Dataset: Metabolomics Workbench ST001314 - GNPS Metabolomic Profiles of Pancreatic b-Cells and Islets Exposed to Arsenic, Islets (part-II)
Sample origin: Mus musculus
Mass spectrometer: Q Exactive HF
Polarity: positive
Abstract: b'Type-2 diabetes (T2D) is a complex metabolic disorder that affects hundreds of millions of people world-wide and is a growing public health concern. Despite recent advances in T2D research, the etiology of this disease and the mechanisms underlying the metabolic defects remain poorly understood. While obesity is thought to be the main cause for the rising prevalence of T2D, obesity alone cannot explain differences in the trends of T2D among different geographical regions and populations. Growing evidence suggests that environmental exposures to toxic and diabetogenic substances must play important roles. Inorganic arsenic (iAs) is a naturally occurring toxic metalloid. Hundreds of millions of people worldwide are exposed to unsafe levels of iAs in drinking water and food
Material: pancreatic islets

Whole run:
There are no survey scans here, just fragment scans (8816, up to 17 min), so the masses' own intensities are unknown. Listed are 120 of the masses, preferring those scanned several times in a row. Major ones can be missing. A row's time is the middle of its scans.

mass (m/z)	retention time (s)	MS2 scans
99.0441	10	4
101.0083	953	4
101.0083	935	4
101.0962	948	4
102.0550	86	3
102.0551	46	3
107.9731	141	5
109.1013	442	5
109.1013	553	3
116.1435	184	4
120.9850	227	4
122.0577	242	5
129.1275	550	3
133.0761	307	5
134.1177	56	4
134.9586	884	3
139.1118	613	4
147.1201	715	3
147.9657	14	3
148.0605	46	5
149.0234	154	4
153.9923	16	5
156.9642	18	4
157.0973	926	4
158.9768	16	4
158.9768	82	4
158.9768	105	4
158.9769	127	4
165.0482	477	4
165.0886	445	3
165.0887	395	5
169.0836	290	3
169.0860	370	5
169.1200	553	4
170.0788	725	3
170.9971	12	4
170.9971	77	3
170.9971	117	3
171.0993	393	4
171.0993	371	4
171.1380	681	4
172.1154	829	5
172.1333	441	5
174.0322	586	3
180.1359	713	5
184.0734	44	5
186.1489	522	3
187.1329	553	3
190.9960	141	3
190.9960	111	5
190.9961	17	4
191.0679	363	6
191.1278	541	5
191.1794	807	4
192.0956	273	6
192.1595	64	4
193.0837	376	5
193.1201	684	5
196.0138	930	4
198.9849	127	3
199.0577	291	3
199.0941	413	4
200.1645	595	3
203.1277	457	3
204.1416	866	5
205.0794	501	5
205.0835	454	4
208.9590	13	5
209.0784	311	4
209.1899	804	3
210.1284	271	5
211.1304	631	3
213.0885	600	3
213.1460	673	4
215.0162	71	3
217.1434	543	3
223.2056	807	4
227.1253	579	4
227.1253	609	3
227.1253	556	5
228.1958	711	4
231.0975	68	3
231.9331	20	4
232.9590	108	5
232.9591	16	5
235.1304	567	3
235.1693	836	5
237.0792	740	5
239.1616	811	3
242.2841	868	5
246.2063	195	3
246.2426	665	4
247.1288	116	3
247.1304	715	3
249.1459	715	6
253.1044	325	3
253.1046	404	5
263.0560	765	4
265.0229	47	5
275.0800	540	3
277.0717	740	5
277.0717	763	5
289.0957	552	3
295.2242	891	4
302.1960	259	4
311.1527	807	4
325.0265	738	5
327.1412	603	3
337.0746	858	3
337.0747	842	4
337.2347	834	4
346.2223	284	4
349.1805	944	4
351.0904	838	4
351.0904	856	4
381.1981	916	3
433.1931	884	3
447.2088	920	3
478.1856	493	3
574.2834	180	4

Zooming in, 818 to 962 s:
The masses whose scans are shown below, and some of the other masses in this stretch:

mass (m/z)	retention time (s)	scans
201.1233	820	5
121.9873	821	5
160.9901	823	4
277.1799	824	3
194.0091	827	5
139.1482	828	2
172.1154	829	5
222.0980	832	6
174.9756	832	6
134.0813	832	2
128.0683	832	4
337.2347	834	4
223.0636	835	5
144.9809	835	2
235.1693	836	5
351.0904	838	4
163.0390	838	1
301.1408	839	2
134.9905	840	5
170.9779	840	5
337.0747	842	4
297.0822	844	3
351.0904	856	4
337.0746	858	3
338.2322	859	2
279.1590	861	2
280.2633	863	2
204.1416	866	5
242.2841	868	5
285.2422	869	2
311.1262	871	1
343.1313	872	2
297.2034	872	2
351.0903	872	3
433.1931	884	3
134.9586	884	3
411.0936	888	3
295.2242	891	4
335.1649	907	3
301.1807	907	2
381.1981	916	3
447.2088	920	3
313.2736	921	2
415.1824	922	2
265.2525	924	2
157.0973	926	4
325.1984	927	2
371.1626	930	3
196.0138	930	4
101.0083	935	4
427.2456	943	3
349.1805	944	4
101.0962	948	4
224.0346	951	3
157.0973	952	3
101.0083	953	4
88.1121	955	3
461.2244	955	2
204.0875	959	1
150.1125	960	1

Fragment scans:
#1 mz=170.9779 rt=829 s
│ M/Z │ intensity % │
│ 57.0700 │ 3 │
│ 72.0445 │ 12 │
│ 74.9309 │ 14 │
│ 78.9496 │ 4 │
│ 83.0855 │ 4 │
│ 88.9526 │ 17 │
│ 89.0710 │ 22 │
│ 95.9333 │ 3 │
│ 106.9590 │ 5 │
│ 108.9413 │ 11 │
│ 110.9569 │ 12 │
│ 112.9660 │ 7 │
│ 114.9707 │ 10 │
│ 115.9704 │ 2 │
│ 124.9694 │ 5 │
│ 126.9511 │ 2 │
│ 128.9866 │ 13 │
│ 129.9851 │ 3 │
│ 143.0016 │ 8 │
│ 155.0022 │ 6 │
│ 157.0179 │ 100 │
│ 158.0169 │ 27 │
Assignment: Losses from the precursor: C2H4O2 to 110.9569. No formula scored well. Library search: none.

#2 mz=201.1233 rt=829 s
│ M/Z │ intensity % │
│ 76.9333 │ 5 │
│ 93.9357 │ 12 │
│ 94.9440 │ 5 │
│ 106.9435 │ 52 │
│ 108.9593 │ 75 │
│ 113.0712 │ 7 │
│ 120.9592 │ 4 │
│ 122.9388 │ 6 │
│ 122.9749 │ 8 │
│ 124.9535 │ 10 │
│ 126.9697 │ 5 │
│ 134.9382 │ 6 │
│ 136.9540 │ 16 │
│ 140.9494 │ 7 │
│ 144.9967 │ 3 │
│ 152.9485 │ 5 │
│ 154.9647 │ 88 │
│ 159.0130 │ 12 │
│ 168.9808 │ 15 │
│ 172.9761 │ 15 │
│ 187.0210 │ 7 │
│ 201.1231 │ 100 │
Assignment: Likely inorganic or metal-containing ion.

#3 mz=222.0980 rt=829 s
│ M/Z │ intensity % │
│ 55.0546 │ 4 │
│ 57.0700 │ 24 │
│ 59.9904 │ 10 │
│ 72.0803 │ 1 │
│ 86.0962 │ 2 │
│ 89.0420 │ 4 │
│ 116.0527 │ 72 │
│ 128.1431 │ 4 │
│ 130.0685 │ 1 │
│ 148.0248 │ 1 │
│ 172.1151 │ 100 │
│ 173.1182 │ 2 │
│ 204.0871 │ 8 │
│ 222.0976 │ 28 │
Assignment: Tentatively hydroxy N,N-dibutylcarbamodithioate, CCCCN(CCCC)C(=S)SO (C9H19NOS2, [M+H]+). Class: Organonitrogen compounds.
Structure candidates for C9H19NOS2 [M+H]+, most likely first:
60% hydroxy N,N-dibutylcarbamodithioate, CCCCN(CCCC)C(=S)SO
40% none of these
Fragment ions:
222.0976 = C9H20NOS2+ precursor
204.0871 = C9H18NS2+
172.1151 = C9H18NS+
116.0527 = C5H10NS+
59.9904 = CH2NS+
57.0700 = C4H9+

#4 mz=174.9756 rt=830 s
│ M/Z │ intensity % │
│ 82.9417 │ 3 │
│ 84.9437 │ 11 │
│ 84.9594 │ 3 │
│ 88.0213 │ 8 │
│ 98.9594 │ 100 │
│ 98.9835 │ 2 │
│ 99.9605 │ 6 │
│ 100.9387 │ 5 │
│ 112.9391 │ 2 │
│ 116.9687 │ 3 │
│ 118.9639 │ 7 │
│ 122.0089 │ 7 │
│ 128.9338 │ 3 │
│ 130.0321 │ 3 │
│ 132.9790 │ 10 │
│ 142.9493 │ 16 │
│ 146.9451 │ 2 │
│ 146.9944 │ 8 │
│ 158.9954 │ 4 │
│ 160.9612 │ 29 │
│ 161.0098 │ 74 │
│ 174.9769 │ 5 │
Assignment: Likely inorganic or metal-containing ion.

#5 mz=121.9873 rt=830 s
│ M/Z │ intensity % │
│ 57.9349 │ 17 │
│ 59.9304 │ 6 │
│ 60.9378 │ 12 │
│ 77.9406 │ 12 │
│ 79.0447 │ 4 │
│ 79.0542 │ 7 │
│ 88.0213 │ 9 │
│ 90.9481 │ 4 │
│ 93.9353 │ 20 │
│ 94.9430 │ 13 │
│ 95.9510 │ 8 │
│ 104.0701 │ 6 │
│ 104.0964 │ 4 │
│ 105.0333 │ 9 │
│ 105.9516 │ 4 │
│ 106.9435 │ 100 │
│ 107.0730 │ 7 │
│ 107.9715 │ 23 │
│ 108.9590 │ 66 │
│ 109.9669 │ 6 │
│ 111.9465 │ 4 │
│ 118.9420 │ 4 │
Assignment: Likely inorganic or metal-containing ion.

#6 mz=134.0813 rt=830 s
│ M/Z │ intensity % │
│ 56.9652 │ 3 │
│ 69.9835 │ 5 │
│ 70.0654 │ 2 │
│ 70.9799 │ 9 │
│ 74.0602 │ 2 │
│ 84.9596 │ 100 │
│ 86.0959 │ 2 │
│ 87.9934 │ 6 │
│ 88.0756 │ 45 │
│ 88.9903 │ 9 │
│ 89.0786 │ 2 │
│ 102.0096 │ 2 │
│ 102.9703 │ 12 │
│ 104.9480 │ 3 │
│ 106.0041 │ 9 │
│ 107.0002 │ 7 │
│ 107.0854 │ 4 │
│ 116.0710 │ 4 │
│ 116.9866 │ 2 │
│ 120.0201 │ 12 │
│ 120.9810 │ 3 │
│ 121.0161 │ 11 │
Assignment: The ion is C5H12NO3+. A better scan would help confirm this. Some main peaks are unassigned, so the spectrum may be mixed.

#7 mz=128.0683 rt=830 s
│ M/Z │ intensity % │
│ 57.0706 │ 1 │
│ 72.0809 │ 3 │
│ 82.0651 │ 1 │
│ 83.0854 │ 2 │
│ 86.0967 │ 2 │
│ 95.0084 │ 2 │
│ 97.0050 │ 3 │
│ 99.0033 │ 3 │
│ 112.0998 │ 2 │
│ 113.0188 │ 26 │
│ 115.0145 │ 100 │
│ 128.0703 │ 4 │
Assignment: The ion is C4H11NNaO2+. Another ion of the same compound would help confirm this. Some main peaks are unassigned, so the spectrum may be mixed.

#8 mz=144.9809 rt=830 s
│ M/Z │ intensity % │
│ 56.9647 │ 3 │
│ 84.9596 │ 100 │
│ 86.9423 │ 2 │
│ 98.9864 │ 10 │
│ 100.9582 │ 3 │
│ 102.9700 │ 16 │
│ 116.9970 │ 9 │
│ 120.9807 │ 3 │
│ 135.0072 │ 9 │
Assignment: Likely inorganic or metal-containing ion.

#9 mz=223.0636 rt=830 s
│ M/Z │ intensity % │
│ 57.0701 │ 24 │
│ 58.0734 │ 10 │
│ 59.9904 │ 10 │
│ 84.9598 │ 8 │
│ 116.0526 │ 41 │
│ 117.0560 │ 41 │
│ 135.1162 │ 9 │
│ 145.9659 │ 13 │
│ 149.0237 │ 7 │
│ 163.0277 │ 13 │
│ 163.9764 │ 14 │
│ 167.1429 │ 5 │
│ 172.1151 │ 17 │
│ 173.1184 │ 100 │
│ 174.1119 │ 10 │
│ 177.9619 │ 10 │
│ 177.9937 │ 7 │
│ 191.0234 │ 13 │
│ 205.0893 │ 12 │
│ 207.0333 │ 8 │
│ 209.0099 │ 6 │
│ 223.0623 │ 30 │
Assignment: No formula scored well. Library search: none.

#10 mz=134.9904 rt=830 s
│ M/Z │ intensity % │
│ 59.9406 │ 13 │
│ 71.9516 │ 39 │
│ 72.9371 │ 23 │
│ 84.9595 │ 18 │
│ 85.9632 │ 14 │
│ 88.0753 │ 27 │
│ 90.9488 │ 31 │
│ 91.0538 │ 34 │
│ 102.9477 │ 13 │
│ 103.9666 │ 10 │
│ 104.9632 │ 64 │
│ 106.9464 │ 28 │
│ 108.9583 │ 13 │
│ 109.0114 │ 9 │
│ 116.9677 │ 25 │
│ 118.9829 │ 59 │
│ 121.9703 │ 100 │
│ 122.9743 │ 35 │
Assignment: Likely inorganic or metal-containing ion.

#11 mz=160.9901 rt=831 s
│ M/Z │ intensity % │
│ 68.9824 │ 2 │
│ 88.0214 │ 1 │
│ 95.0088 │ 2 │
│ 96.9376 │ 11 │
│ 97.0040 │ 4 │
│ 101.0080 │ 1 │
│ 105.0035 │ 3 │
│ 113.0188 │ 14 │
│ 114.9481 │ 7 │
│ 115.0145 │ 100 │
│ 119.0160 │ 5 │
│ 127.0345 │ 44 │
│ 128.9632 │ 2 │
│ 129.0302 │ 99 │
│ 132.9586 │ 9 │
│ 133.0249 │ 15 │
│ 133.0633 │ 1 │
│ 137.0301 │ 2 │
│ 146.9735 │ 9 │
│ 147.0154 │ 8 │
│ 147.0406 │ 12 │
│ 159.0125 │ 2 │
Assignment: Probably not a sample metabolite as such: magnesium adduct ion, MgC7H5OS+.

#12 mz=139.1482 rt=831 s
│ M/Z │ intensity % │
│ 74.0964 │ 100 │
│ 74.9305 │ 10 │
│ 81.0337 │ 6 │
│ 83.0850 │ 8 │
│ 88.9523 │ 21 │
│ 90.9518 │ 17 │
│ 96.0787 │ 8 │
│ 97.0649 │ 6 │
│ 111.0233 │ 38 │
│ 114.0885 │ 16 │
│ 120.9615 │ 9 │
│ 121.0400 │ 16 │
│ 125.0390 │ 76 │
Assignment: No formula scored well. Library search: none.

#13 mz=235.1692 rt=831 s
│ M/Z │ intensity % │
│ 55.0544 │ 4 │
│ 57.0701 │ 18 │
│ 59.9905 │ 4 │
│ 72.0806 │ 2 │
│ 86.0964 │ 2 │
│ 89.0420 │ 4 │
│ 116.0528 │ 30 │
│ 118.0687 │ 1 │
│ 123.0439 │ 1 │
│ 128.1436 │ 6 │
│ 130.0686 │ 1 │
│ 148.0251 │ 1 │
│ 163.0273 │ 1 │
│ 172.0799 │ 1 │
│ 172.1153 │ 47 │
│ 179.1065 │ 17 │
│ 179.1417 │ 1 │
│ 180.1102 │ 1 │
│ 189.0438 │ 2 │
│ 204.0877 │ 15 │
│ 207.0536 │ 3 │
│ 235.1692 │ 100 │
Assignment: The ion is C15H23O2+. May be an in-source fragment.

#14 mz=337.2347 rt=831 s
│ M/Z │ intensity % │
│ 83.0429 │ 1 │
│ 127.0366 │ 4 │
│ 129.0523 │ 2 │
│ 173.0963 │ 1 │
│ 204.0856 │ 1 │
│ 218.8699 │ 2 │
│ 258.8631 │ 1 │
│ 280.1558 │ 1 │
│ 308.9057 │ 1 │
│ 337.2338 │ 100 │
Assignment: The ion is C18H34NaO4+. A better scan would help confirm this.

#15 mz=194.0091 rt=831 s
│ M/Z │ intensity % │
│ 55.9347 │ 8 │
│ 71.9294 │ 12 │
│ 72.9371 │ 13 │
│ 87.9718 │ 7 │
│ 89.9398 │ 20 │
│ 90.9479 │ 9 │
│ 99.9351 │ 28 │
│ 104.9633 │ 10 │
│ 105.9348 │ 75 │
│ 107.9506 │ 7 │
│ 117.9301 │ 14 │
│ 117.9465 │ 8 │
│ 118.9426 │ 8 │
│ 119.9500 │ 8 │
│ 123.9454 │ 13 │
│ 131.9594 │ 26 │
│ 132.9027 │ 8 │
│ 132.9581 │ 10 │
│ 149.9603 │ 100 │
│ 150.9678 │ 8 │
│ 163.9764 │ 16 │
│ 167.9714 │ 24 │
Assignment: Likely inorganic or metal-containing ion.

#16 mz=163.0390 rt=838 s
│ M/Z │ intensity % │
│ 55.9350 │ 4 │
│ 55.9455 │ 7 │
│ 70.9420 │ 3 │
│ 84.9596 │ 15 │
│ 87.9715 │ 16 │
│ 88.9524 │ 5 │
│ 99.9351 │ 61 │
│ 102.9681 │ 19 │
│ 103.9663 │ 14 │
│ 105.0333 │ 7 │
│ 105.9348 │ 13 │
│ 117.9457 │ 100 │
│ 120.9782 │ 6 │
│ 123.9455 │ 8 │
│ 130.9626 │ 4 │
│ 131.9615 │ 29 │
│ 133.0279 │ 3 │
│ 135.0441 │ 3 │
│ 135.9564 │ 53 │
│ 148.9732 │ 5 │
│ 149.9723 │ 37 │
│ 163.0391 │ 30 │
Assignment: Likely inorganic or metal-containing ion.

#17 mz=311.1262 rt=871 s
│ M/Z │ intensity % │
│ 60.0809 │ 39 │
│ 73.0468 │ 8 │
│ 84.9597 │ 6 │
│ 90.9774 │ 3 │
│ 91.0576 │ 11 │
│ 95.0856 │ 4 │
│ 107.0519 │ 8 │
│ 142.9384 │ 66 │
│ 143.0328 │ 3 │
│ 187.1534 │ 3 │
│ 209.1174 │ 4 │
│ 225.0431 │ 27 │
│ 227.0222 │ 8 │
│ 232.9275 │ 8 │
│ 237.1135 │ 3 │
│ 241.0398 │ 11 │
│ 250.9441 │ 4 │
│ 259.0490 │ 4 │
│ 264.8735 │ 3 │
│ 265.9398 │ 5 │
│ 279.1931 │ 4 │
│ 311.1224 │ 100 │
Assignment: No formula scored well. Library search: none.

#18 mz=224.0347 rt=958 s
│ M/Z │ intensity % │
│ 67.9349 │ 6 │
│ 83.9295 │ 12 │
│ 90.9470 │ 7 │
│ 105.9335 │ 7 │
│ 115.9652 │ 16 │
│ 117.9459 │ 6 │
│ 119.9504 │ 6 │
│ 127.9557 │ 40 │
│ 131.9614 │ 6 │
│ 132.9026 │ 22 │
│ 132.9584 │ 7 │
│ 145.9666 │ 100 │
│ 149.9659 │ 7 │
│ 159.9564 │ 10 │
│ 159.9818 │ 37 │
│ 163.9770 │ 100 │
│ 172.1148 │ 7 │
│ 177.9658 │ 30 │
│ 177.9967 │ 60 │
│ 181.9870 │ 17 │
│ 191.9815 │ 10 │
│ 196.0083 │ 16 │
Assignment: Likely inorganic or metal-containing ion.

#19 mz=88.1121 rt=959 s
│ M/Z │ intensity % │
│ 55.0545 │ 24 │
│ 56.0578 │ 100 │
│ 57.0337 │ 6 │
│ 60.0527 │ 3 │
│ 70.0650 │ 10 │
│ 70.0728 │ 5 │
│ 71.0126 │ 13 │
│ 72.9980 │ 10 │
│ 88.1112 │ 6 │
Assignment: Tentative composition C5H14N+.

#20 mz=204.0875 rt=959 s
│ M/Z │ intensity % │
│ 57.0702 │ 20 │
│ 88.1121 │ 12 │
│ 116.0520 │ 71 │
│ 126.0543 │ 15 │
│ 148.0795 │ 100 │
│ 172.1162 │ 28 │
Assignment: No formula scored well. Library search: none.

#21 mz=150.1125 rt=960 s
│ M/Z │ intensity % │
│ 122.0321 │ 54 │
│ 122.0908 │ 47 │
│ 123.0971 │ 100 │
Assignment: The ion is C6H16NO3+.

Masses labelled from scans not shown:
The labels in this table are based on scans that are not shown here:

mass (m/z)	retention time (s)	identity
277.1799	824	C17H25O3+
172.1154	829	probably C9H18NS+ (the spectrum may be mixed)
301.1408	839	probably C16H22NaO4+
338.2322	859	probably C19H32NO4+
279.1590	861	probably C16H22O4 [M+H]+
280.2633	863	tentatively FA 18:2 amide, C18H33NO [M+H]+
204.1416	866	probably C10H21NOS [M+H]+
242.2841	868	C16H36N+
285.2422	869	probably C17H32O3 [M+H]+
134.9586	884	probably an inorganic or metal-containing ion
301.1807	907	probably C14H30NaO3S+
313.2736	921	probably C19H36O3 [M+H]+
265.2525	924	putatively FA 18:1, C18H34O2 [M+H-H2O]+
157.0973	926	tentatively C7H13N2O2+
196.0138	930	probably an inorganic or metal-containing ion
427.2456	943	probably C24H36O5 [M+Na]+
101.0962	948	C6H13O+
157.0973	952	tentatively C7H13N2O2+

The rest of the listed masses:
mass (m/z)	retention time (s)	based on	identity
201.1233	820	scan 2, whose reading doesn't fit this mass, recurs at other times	unlabelled (perhaps background, or a peak's tail)
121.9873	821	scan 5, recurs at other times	probably an inorganic or metal-containing ion (perhaps background, or a peak's tail)
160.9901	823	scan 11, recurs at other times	probably a magnesium adduct ion (perhaps background, or a peak's tail)
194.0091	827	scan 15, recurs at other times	probably an inorganic or metal-containing ion (perhaps background, or a peak's tail)
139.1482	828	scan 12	unlabelled
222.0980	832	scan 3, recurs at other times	tentatively hydroxy N,N-dibutylcarbamodithioate, C9H19NOS2 [M+H]+, usually a lab contaminant (perhaps background, or a peak's tail)
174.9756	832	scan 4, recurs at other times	probably an inorganic or metal-containing ion (perhaps background, or a peak's tail)
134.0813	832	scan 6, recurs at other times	probably C5H12NO3+ (the spectrum may be mixed) (perhaps background, or a peak's tail)
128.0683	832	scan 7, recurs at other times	probably C4H11NNaO2+ (the spectrum may be mixed) (perhaps background, or a peak's tail)
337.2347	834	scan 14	probably C18H34NaO4+
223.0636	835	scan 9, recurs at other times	unlabelled (perhaps background, or a peak's tail)
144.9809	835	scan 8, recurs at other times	probably an inorganic or metal-containing ion (perhaps background, or a peak's tail)
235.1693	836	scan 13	probably C15H23O2+
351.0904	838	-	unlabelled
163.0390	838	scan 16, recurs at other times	probably an inorganic or metal-containing ion (perhaps background, or a peak's tail)
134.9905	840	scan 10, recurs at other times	probably an inorganic or metal-containing ion (perhaps background, or a peak's tail)
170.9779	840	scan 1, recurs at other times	unlabelled (perhaps background, or a peak's tail)
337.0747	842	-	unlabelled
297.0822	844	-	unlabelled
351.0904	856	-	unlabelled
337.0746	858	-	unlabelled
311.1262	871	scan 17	unlabelled
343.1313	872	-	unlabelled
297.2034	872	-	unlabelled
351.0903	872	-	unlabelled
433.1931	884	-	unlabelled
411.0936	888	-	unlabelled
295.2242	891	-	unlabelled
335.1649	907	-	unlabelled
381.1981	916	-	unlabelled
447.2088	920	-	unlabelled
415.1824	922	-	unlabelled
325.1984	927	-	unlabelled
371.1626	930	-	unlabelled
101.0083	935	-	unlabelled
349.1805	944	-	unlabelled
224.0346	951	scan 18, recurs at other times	probably an inorganic or metal-containing ion (perhaps background, or a peak's tail)
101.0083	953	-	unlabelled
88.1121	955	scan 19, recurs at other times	tentatively C5H14N+ (perhaps background, or a peak's tail)
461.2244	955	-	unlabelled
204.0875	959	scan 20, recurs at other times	unlabelled (perhaps background, or a peak's tail)
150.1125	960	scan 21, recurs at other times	probably C6H16NO3+ (perhaps background, or a peak's tail)